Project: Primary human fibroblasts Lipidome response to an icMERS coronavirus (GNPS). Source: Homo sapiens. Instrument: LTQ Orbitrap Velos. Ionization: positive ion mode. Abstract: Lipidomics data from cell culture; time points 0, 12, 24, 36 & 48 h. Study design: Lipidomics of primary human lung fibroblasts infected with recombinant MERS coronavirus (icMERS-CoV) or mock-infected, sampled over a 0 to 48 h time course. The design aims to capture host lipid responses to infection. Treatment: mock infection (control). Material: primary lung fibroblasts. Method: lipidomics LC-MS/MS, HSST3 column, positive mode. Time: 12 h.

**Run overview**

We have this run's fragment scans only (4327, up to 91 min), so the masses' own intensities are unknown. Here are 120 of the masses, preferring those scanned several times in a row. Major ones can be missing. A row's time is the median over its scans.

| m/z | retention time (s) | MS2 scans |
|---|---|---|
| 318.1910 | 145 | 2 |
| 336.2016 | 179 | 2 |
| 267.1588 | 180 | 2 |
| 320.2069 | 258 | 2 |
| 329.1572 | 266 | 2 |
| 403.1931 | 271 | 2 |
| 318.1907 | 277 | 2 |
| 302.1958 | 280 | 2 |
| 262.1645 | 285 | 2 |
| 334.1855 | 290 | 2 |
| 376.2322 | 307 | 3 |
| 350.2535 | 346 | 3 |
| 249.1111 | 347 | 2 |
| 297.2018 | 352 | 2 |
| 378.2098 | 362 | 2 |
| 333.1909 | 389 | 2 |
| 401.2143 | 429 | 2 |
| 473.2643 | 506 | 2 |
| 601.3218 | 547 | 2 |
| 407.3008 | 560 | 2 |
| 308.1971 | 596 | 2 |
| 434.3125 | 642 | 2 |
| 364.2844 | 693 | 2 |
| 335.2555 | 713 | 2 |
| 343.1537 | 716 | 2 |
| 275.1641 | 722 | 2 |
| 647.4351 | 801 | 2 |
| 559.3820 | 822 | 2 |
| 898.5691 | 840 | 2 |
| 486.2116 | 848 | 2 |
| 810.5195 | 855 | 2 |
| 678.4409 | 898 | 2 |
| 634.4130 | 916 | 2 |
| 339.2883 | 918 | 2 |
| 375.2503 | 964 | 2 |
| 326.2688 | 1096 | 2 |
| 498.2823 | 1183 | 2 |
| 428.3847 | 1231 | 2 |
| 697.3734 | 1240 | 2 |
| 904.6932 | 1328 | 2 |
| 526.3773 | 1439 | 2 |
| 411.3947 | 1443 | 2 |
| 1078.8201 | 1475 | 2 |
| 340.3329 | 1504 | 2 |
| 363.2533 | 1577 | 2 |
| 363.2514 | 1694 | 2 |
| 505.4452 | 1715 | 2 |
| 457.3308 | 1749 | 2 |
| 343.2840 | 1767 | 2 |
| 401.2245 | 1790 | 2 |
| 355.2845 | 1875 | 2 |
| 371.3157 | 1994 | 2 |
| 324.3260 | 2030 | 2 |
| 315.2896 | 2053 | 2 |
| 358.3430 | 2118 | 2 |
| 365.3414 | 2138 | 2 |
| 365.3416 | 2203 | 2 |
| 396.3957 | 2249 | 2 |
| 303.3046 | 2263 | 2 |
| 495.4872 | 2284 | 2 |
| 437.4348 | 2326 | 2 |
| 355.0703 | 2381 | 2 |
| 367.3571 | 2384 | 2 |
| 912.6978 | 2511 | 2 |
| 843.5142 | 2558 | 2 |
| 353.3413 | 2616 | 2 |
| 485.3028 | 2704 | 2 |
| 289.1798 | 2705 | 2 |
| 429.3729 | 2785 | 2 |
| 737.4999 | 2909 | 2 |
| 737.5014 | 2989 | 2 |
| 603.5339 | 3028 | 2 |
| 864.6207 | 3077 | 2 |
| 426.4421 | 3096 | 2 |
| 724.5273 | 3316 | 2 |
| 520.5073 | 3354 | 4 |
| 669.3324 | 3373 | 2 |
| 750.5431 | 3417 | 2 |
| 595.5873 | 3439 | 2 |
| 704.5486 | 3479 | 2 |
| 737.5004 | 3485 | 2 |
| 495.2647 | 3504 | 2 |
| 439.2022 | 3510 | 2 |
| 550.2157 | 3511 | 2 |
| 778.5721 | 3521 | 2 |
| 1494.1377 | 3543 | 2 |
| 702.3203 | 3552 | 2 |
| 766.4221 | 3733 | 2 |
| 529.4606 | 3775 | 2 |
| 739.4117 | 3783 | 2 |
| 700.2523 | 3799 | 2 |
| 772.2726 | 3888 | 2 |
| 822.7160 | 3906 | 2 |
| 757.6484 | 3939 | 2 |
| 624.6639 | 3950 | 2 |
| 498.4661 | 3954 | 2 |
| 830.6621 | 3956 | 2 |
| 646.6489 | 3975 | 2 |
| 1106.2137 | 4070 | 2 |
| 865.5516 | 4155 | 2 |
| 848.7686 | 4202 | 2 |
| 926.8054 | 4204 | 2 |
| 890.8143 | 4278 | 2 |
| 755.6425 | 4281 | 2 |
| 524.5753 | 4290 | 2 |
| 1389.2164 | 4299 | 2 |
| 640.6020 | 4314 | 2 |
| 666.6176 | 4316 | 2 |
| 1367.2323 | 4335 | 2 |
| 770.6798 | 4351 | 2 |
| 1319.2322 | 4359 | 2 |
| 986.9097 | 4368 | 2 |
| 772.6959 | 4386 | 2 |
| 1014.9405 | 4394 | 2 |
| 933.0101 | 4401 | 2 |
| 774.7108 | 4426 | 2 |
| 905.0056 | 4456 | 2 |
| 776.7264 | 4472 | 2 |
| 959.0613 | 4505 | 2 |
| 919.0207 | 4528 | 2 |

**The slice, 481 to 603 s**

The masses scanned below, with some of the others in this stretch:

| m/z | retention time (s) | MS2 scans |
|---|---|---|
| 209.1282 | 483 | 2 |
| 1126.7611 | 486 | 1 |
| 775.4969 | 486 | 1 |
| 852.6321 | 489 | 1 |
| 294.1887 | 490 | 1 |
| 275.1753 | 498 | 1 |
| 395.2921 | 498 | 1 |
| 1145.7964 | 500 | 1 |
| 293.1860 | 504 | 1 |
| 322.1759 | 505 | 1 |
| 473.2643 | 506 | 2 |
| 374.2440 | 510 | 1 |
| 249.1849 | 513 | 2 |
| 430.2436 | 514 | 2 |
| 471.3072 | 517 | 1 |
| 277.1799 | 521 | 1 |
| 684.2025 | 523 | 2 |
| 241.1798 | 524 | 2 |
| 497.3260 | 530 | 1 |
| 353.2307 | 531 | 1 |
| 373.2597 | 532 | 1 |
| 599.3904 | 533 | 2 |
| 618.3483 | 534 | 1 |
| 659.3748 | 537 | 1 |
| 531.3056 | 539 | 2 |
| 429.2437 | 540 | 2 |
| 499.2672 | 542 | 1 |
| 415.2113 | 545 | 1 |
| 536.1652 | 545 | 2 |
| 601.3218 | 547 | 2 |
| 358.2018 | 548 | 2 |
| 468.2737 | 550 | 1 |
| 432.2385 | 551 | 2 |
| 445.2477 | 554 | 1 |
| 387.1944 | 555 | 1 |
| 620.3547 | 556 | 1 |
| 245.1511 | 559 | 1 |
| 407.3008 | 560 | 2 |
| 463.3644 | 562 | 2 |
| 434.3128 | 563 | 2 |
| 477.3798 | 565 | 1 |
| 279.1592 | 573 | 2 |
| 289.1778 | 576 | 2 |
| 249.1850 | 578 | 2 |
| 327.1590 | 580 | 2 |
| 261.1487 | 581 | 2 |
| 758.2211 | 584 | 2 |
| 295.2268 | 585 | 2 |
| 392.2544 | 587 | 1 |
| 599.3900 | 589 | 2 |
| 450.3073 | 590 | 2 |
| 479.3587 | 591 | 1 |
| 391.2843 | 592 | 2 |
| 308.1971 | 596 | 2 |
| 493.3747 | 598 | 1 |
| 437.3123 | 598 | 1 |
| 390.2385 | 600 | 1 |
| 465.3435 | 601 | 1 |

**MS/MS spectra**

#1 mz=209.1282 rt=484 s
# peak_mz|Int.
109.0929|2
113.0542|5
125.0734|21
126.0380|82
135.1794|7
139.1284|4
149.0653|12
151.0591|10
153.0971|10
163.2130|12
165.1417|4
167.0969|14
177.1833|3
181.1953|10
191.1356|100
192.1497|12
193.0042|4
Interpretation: Composition C11H17N2O2+; not identified further. This scan alone may not settle the call. Some main peaks are unassigned, so the spectrum may be mixed.

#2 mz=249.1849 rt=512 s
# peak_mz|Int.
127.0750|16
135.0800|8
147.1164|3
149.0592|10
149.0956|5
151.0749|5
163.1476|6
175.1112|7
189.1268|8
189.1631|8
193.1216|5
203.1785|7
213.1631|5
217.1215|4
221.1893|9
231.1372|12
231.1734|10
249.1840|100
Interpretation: Ion C16H25O2+, likely [M+H]+ of C16H24O2; structure open.
Annotated peaks: 127.0750 C7H11O2+; 135.0800 C9H11O+; 147.1164 C11H15+; 149.0592 C9H9O2+; 149.0956 C10H13O+; 151.0749 C9H11O2+ (loss of C7H14); 163.1476 C12H19+ (loss of C4H6O2); 175.1112 C12H15O+ (loss of C4H10O); 189.1268 C13H17O+ (loss of C3H8O); 189.1631 C14H21+ (loss of C2H4O2); 193.1216 C12H17O2+ (loss of C4H8); 203.1785 C15H23+ (loss of CH2O2); 213.1631 C16H21+ (loss of 2 H2O); 221.1893 C15H25O+ (loss of CO); 231.1734 C16H23O+ (loss of H2O); 249.1840 precursor

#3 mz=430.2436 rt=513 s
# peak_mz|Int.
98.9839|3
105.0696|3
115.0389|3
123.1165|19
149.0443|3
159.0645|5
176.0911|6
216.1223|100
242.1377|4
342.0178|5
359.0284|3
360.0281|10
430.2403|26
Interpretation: Tentatively COC(=O)CCC(=O)OCCN1C(C)(C)CC(OC(=O)CCC(=O)OC)CC1(C)C (C21H35NO8, [M+H]+). Likely class: Carboxylic acids and derivatives.
Possible structures for C21H35NO8 [M+H]+ (probability): COC(=O)CCC(=O)OCCN1C(C)(C)CC(OC(=O)CCC(=O)OC)CC1(C)C 0.68; CC1(C)CC(OC(=O)CCCC(=O)O)CC(C)(C)N1CCOC(=O)CCCC(=O)O (in silico) 0.03; something else 0.29
Annotated peaks: 123.1165 C9H15+; 159.0645 C7H11O4+; 176.0911 C7H14NO4+; 216.1223 C10H18NO4+; 242.1377 C12H20NO4+; 430.2403 precursor

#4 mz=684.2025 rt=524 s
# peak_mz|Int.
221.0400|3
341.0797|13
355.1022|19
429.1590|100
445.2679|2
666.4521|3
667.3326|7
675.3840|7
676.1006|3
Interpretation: Reads as siloxane background ion. This scan alone may not settle the call.

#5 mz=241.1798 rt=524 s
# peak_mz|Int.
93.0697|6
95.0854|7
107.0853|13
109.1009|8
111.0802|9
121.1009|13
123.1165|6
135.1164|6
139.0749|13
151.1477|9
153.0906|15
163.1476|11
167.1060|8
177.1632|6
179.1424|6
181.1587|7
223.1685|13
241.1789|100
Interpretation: Composition C14H25O3+; not identified further.
Annotated peaks: 93.0697 C7H9+; 95.0854 C7H11+; 107.0853 C8H11+; 109.1009 C8H13+; 111.0802 C7H11O+; 121.1009 C9H13+; 123.1165 C9H15+; 135.1164 C10H15+; 139.0749 C8H11O2+; 151.1477 C11H19+ (loss of C3H6O3); 153.0906 C9H13O2+ (loss of C5H12O); 163.1476 C12H19+ (loss of C2H6O3); 167.1060 C10H15O2+ (loss of C4H10O); 177.1632 C13H21+ (loss of CH2O2 + H2O); 179.1424 C12H19O+ (loss of C2H6O2); 181.1587 C12H21O+ (loss of C2H4O2); 223.1685 C14H23O2+ (loss of H2O); 241.1789 precursor

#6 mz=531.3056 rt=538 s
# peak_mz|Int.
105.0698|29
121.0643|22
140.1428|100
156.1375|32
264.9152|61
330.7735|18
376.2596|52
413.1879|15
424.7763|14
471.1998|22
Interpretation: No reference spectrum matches. No formula scored well. Fragments with one fitting formula: 140.1428 C9H18N+, 105.0698 C8H9+.

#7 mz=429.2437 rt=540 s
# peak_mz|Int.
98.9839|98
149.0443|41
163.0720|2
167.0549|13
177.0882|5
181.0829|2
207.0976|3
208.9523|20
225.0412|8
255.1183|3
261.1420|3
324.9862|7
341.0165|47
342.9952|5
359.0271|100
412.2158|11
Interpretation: Reads as siloxane background ion.

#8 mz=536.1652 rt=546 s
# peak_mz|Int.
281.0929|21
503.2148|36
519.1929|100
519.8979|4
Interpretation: Reads as siloxane background ion. This scan alone may not settle the call.

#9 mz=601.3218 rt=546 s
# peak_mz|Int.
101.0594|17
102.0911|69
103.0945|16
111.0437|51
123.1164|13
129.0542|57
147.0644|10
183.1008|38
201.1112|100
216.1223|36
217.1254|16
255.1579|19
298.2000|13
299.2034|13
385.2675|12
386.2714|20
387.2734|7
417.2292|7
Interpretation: [M+H]+ of C30H48O12; probably (AA-BD)3 cyclic, O=C1CCCCC(=O)OCCCCOC(=O)CCCCC(=O)OCCCCOC(=O)CCCCC(=O)OCCCCO1 or a near isomer.
Possible structures for C30H48O12 [M+H]+ (probability): (AA-BD)3 cyclic, O=C1CCCCC(=O)OCCCCOC(=O)CCCCC(=O)OCCCCOC(=O)CCCCC(=O)OCCCCO1 0.17; something else 0.83
Annotated peaks: 101.0594 C5H9O2+; 111.0437 C6H7O2+; 123.1164 C9H15+; 129.0542 C6H9O3+; 147.0644 C6H11O4+; 183.1008 C10H15O3+; 201.1112 C10H17O4+; 255.1579 C14H23O4+; 417.2292 C17H37O11+

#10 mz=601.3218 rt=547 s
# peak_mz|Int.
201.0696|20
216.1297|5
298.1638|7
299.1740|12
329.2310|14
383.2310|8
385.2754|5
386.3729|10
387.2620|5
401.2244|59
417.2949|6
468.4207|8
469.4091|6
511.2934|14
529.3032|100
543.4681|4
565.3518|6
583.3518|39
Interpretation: [M+H]+ of C30H48O12; probably (AA-BD)3 cyclic, O=C1CCCCC(=O)OCCCCOC(=O)CCCCC(=O)OCCCCOC(=O)CCCCC(=O)OCCCCO1 or a near isomer. This scan alone may not settle the call.
Possible structures for C30H48O12 [M+H]+ (probability): (AA-BD)3 cyclic, O=C1CCCCC(=O)OCCCCOC(=O)CCCCC(=O)OCCCCOC(=O)CCCCC(=O)OCCCCO1 0.25; something else 0.75
Annotated peaks: 201.0696 C16H9+; 329.2310 C18H33O5+; 385.2754 C25H37O3+; 529.3032 C27H45O10+ (loss of C3H4O2)

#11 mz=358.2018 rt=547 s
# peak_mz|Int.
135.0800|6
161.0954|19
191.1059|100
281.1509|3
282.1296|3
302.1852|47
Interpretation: Tentatively Bisphenol A diglycidyl ether, CC(C)(c1ccc(OCC2CO2)cc1)c1ccc(OCC2CO2)cc1 (C21H24O4, [M+NH4]+). Likely class: Benzene and substituted derivatives.
Possible structures for C21H24O4 [M+NH4]+ (probability): Bisphenol A diglycidyl ether, CC(C)(c1ccc(OCC2CO2)cc1)c1ccc(OCC2CO2)cc1 0.58; CC(C)(c1ccc(OCC2CO2)cc1)c1ccc(OC2COC2)cc1 0.03; something else 0.39
Annotated peaks: 135.0800 C9H11O+; 161.0954 C11H13O+; 191.1059 C12H15O2+; 302.1852 C19H26O3+•

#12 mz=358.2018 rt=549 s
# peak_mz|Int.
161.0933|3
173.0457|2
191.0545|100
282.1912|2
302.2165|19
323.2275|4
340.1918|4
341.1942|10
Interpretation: Composition C21H28NO4+; not identified further. This scan alone may not settle the call. Some main peaks are unassigned, so the spectrum may be mixed.

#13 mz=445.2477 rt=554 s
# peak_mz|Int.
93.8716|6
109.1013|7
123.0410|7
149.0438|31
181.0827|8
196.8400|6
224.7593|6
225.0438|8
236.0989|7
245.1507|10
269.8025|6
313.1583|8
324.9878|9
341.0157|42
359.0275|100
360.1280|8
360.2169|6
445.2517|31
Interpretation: Reads as siloxane background ion.

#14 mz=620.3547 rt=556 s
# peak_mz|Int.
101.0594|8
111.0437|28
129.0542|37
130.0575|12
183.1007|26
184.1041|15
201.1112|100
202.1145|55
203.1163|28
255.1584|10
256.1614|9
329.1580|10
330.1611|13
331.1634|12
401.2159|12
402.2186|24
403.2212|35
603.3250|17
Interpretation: Best ion formula, uncertain: C30H52NO12+. The selected precursor is its M+2 isotope peak.

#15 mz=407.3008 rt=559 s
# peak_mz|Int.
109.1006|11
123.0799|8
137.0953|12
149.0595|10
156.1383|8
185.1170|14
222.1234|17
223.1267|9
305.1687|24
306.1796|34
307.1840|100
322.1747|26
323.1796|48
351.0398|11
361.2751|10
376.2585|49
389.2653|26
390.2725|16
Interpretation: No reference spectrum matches. No formula scored well. Neutral losses: NH3 to 390.2725, CH5N to 376.2585. Fragments with one fitting formula: 156.1383 C9H18NO+, 109.1006 C8H13+.

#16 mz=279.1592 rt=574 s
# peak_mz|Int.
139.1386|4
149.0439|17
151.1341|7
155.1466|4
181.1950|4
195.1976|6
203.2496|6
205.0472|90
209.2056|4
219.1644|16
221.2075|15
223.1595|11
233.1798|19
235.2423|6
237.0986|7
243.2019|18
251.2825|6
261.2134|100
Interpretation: Composition C16H23O4+; not identified further. This scan alone may not settle the call. Some main peaks are unassigned, so the spectrum may be mixed.

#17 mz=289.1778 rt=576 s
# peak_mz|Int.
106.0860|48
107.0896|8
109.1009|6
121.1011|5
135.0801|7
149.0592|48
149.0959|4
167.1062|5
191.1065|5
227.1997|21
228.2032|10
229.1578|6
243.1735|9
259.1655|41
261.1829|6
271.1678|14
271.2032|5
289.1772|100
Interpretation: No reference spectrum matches. No formula scored well. Neutral losses: H2O to 271.1678, CO to 261.1829, CH2O2 to 243.1735, C2H4O2 to 229.1578. Fragments with one fitting formula: 121.1011 C9H13+, 109.1009 C8H13+.

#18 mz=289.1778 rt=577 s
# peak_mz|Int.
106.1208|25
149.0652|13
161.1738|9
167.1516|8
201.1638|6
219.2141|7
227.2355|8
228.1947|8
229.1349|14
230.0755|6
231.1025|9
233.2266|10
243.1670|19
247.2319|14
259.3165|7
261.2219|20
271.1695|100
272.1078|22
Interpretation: Best ion formula, uncertain: C18H25O3+. This spectrum alone may not be enough to confirm it.

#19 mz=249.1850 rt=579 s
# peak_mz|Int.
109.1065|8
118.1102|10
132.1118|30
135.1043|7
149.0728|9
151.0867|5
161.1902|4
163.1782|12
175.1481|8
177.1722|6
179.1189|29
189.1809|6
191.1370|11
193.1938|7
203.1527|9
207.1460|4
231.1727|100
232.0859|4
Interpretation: Ion C16H25O2+, likely [M+H]+ of C16H24O2; structure open.
Possible structures for C16H24O2 [M+H]+ (probability): 2,4,6-tri(propan-2-yl)benzoic acid, CC(C)c1cc(C(C)C)c(C(=O)O)c(C(C)C)c1 0.20; CC1(C)C(=O)CCC2C1CCC1(C)C(=O)CCC21 0.08; something else 0.72
Annotated peaks: 175.1481 C13H19+ (loss of C3H6O2); 193.1938 C14H25+ (loss of C2O2); 231.1727 C16H23O+ (loss of H2O)

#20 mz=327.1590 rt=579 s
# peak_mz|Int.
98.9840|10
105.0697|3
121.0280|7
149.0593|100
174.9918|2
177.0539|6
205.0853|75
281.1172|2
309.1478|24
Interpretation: Composition C20H23O4+; not identified further. Likely class: Organooxygen compounds.
Annotated peaks: 121.0280 C7H5O2+; 149.0593 C9H9O2+; 177.0539 C10H9O3+; 205.0853 C12H13O3+; 309.1478 C20H21O3+ (loss of H2O)

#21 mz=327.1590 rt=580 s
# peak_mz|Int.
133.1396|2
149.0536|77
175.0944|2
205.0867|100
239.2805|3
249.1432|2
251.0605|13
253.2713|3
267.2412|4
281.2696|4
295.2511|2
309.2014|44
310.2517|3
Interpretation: Best ion formula, uncertain: C20H23O4+. Some main peaks are unassigned, so the spectrum may be mixed.

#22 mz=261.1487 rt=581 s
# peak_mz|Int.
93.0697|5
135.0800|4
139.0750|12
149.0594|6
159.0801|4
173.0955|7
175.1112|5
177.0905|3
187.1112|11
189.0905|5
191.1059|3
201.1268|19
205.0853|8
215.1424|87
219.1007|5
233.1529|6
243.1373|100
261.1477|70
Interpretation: Level 3: related to the [M+H-H2O]+ ion of parthenolide, C=C1C(=O)OC2C1CCC(C)=CCCC1(C)OC21, with +CH2O (+30.0106 Da). That gives C16H21O3+. The formula is firmer than the structure.
Annotated peaks: 93.0697 C7H9+; 135.0800 C9H11O+; 149.0594 C9H9O2+; 159.0801 C11H11O+; 173.0955 C12H13O+ (loss of C4H8O2); 175.1112 C12H15O+ (loss of C4H6O2); 177.0905 C11H13O2+ (loss of C5H8O); 187.1112 C13H15O+ (loss of C3H6O2); 189.0905 C12H13O2+ (loss of C4H8O); 191.1059 C12H15O2+ (loss of C4H6O); 201.1268 C14H17O+ (loss of C2H4O2); 205.0853 C12H13O3+ (loss of C4H8); 215.1424 C15H19O+ (loss of CH2O2); 219.1007 C13H15O3+ (loss of C3H6); 233.1529 C15H21O2+ (loss of CO); 243.1373 C16H19O2+ (loss of H2O); 261.1477 precursor

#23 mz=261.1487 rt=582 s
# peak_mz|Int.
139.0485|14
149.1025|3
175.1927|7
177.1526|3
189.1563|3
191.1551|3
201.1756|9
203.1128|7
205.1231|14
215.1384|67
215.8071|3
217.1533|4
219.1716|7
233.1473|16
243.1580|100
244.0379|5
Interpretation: Composition C16H21O3+; not identified further. This scan alone may not settle the call. Some main peaks are unassigned, so the spectrum may be mixed.

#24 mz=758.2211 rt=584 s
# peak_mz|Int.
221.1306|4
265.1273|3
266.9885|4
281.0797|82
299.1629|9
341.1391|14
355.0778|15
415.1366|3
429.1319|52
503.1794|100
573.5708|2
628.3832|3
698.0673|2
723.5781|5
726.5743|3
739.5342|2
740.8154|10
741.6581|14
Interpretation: Reads as siloxane background ion. This scan alone may not settle the call.

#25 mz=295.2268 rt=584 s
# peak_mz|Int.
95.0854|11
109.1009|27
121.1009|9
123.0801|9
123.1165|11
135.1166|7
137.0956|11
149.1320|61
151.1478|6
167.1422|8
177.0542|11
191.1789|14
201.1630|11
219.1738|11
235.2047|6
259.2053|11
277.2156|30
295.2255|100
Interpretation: Composition C18H31O3+; not identified further.
Annotated peaks: 95.0854 C7H11+; 109.1009 C8H13+; 121.1009 C9H13+; 123.0801 C8H11O+; 123.1165 C9H15+; 135.1166 C10H15+; 137.0956 C9H13O+; 149.1320 C11H17+; 151.1478 C11H19+; 167.1422 C11H19O+; 191.1789 C14H23+; 201.1630 C15H21+; 219.1738 C15H23O+ (loss of C3H8O2); 235.2047 C16H27O+ (loss of C2H4O2); 259.2053 C18H27O+ (loss of 2 H2O); 277.2156 C18H29O2+ (loss of H2O); 295.2255 precursor

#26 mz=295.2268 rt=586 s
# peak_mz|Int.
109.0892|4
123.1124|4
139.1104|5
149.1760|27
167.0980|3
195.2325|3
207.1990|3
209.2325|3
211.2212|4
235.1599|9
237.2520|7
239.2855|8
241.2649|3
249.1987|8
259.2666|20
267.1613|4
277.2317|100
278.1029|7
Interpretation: Composition C18H31O3+; not identified further. This scan alone may not settle the call. Some main peaks are unassigned, so the spectrum may be mixed.

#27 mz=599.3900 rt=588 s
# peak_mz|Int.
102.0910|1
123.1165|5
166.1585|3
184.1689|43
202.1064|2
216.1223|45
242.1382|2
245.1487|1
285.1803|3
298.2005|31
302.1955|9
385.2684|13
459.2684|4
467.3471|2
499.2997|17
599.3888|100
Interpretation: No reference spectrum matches. Formula candidates: C31H55N2O9+ 0.09. Fragments with one fitting formula: 166.1585 C11H20N+, 123.1165 C9H15+.

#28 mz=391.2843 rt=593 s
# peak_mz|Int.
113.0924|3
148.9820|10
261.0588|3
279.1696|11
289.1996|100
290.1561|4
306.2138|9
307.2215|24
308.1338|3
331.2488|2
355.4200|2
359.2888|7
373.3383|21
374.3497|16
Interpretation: Best ion formula, uncertain: C24H39O4+. This scan alone may not settle the call. Some main peaks are unassigned, so the spectrum may be mixed.

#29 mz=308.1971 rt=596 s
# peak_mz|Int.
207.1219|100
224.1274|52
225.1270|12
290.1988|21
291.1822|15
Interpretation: Best ion formula, uncertain: C16H26N3O3+. This scan alone may not settle the call. Some main peaks are unassigned, so the spectrum may be mixed.

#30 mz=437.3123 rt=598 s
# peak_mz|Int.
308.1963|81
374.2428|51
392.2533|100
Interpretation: Best ion formula, uncertain: C23H41N4O4+.
Annotated peaks: 308.1963 C16H26N3O3+; 374.2428 C21H32N3O3+; 392.2533 C21H34N3O4+ (loss of C2H7N)

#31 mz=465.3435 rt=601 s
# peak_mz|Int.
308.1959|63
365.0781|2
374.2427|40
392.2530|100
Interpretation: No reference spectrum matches. Formula candidates: C25H45N4O4+ 0.18.

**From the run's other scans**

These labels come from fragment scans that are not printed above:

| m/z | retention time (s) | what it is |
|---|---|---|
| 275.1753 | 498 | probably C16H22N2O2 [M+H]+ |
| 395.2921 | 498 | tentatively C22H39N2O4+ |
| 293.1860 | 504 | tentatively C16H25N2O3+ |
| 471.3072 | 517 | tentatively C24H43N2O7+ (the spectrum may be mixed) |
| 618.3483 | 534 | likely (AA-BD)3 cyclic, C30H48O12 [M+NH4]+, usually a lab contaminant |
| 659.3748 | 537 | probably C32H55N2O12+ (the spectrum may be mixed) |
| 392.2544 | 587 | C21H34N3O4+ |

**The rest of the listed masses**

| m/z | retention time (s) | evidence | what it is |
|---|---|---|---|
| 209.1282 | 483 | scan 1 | probably C11H17N2O2+ (the spectrum may be mixed) |
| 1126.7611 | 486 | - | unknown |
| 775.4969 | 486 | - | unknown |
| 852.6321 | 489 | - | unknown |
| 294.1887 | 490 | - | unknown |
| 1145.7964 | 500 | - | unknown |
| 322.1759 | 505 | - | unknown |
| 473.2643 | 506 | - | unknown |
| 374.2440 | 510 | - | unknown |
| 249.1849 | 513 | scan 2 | probably C16H24O2 [M+H]+ |
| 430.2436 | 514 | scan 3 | tentatively COC(=O)CCC(=O)OCCN1C(C)(C)CC(OC(=O)CCC(=O)OC)CC1(C)C, C21H35NO8 [M+H]+, usually a lab contaminant |
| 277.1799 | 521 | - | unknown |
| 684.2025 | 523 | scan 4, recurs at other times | probably a siloxane background ion (perhaps background, or a peak's tail) |
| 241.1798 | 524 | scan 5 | C14H25O3+ |
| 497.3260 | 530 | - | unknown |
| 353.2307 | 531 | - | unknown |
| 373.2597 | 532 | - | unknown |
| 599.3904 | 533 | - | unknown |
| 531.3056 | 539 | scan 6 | unknown |
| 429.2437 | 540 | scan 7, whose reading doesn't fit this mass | unknown |
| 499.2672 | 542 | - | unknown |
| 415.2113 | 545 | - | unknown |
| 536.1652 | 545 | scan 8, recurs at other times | probably a siloxane background ion (perhaps background, or a peak's tail) |
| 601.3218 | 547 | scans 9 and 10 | likely (AA-BD)3 cyclic or an isomer, C30H48O12 [M+H]+, usually a lab contaminant |
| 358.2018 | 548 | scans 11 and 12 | tentatively Bisphenol A diglycidyl ether, C21H24O4 [M+NH4]+, usually a lab contaminant |
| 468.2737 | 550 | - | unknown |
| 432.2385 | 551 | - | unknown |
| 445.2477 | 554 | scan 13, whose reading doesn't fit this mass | unknown |
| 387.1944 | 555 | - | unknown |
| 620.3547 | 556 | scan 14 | perhaps an isotope peak of C30H52NO12+ |
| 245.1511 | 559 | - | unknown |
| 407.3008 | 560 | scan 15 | unknown |
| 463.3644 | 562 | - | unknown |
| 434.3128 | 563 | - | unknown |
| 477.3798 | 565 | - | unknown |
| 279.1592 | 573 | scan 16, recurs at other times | probably C16H23O4+ (the spectrum may be mixed) (perhaps background, or a peak's tail) |
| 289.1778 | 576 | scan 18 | tentatively C18H25O3+ |
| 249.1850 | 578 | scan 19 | probably C16H24O2 [M+H]+ |
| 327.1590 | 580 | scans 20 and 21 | C20H23O4+ |
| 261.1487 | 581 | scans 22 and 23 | C16H21O3+ |
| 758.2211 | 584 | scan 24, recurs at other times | probably a siloxane background ion (perhaps background, or a peak's tail) |
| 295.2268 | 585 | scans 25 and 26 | C18H31O3+ |
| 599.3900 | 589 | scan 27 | unknown |
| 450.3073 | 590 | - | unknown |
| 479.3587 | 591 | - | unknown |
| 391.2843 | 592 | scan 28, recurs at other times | tentatively C24H39O4+ (the spectrum may be mixed) (perhaps background, or a peak's tail) |
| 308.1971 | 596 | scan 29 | tentatively C16H26N3O3+ (the spectrum may be mixed) |
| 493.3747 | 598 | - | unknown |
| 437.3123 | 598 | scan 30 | tentatively C23H41N4O4+ |
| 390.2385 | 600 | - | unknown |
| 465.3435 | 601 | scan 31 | unknown |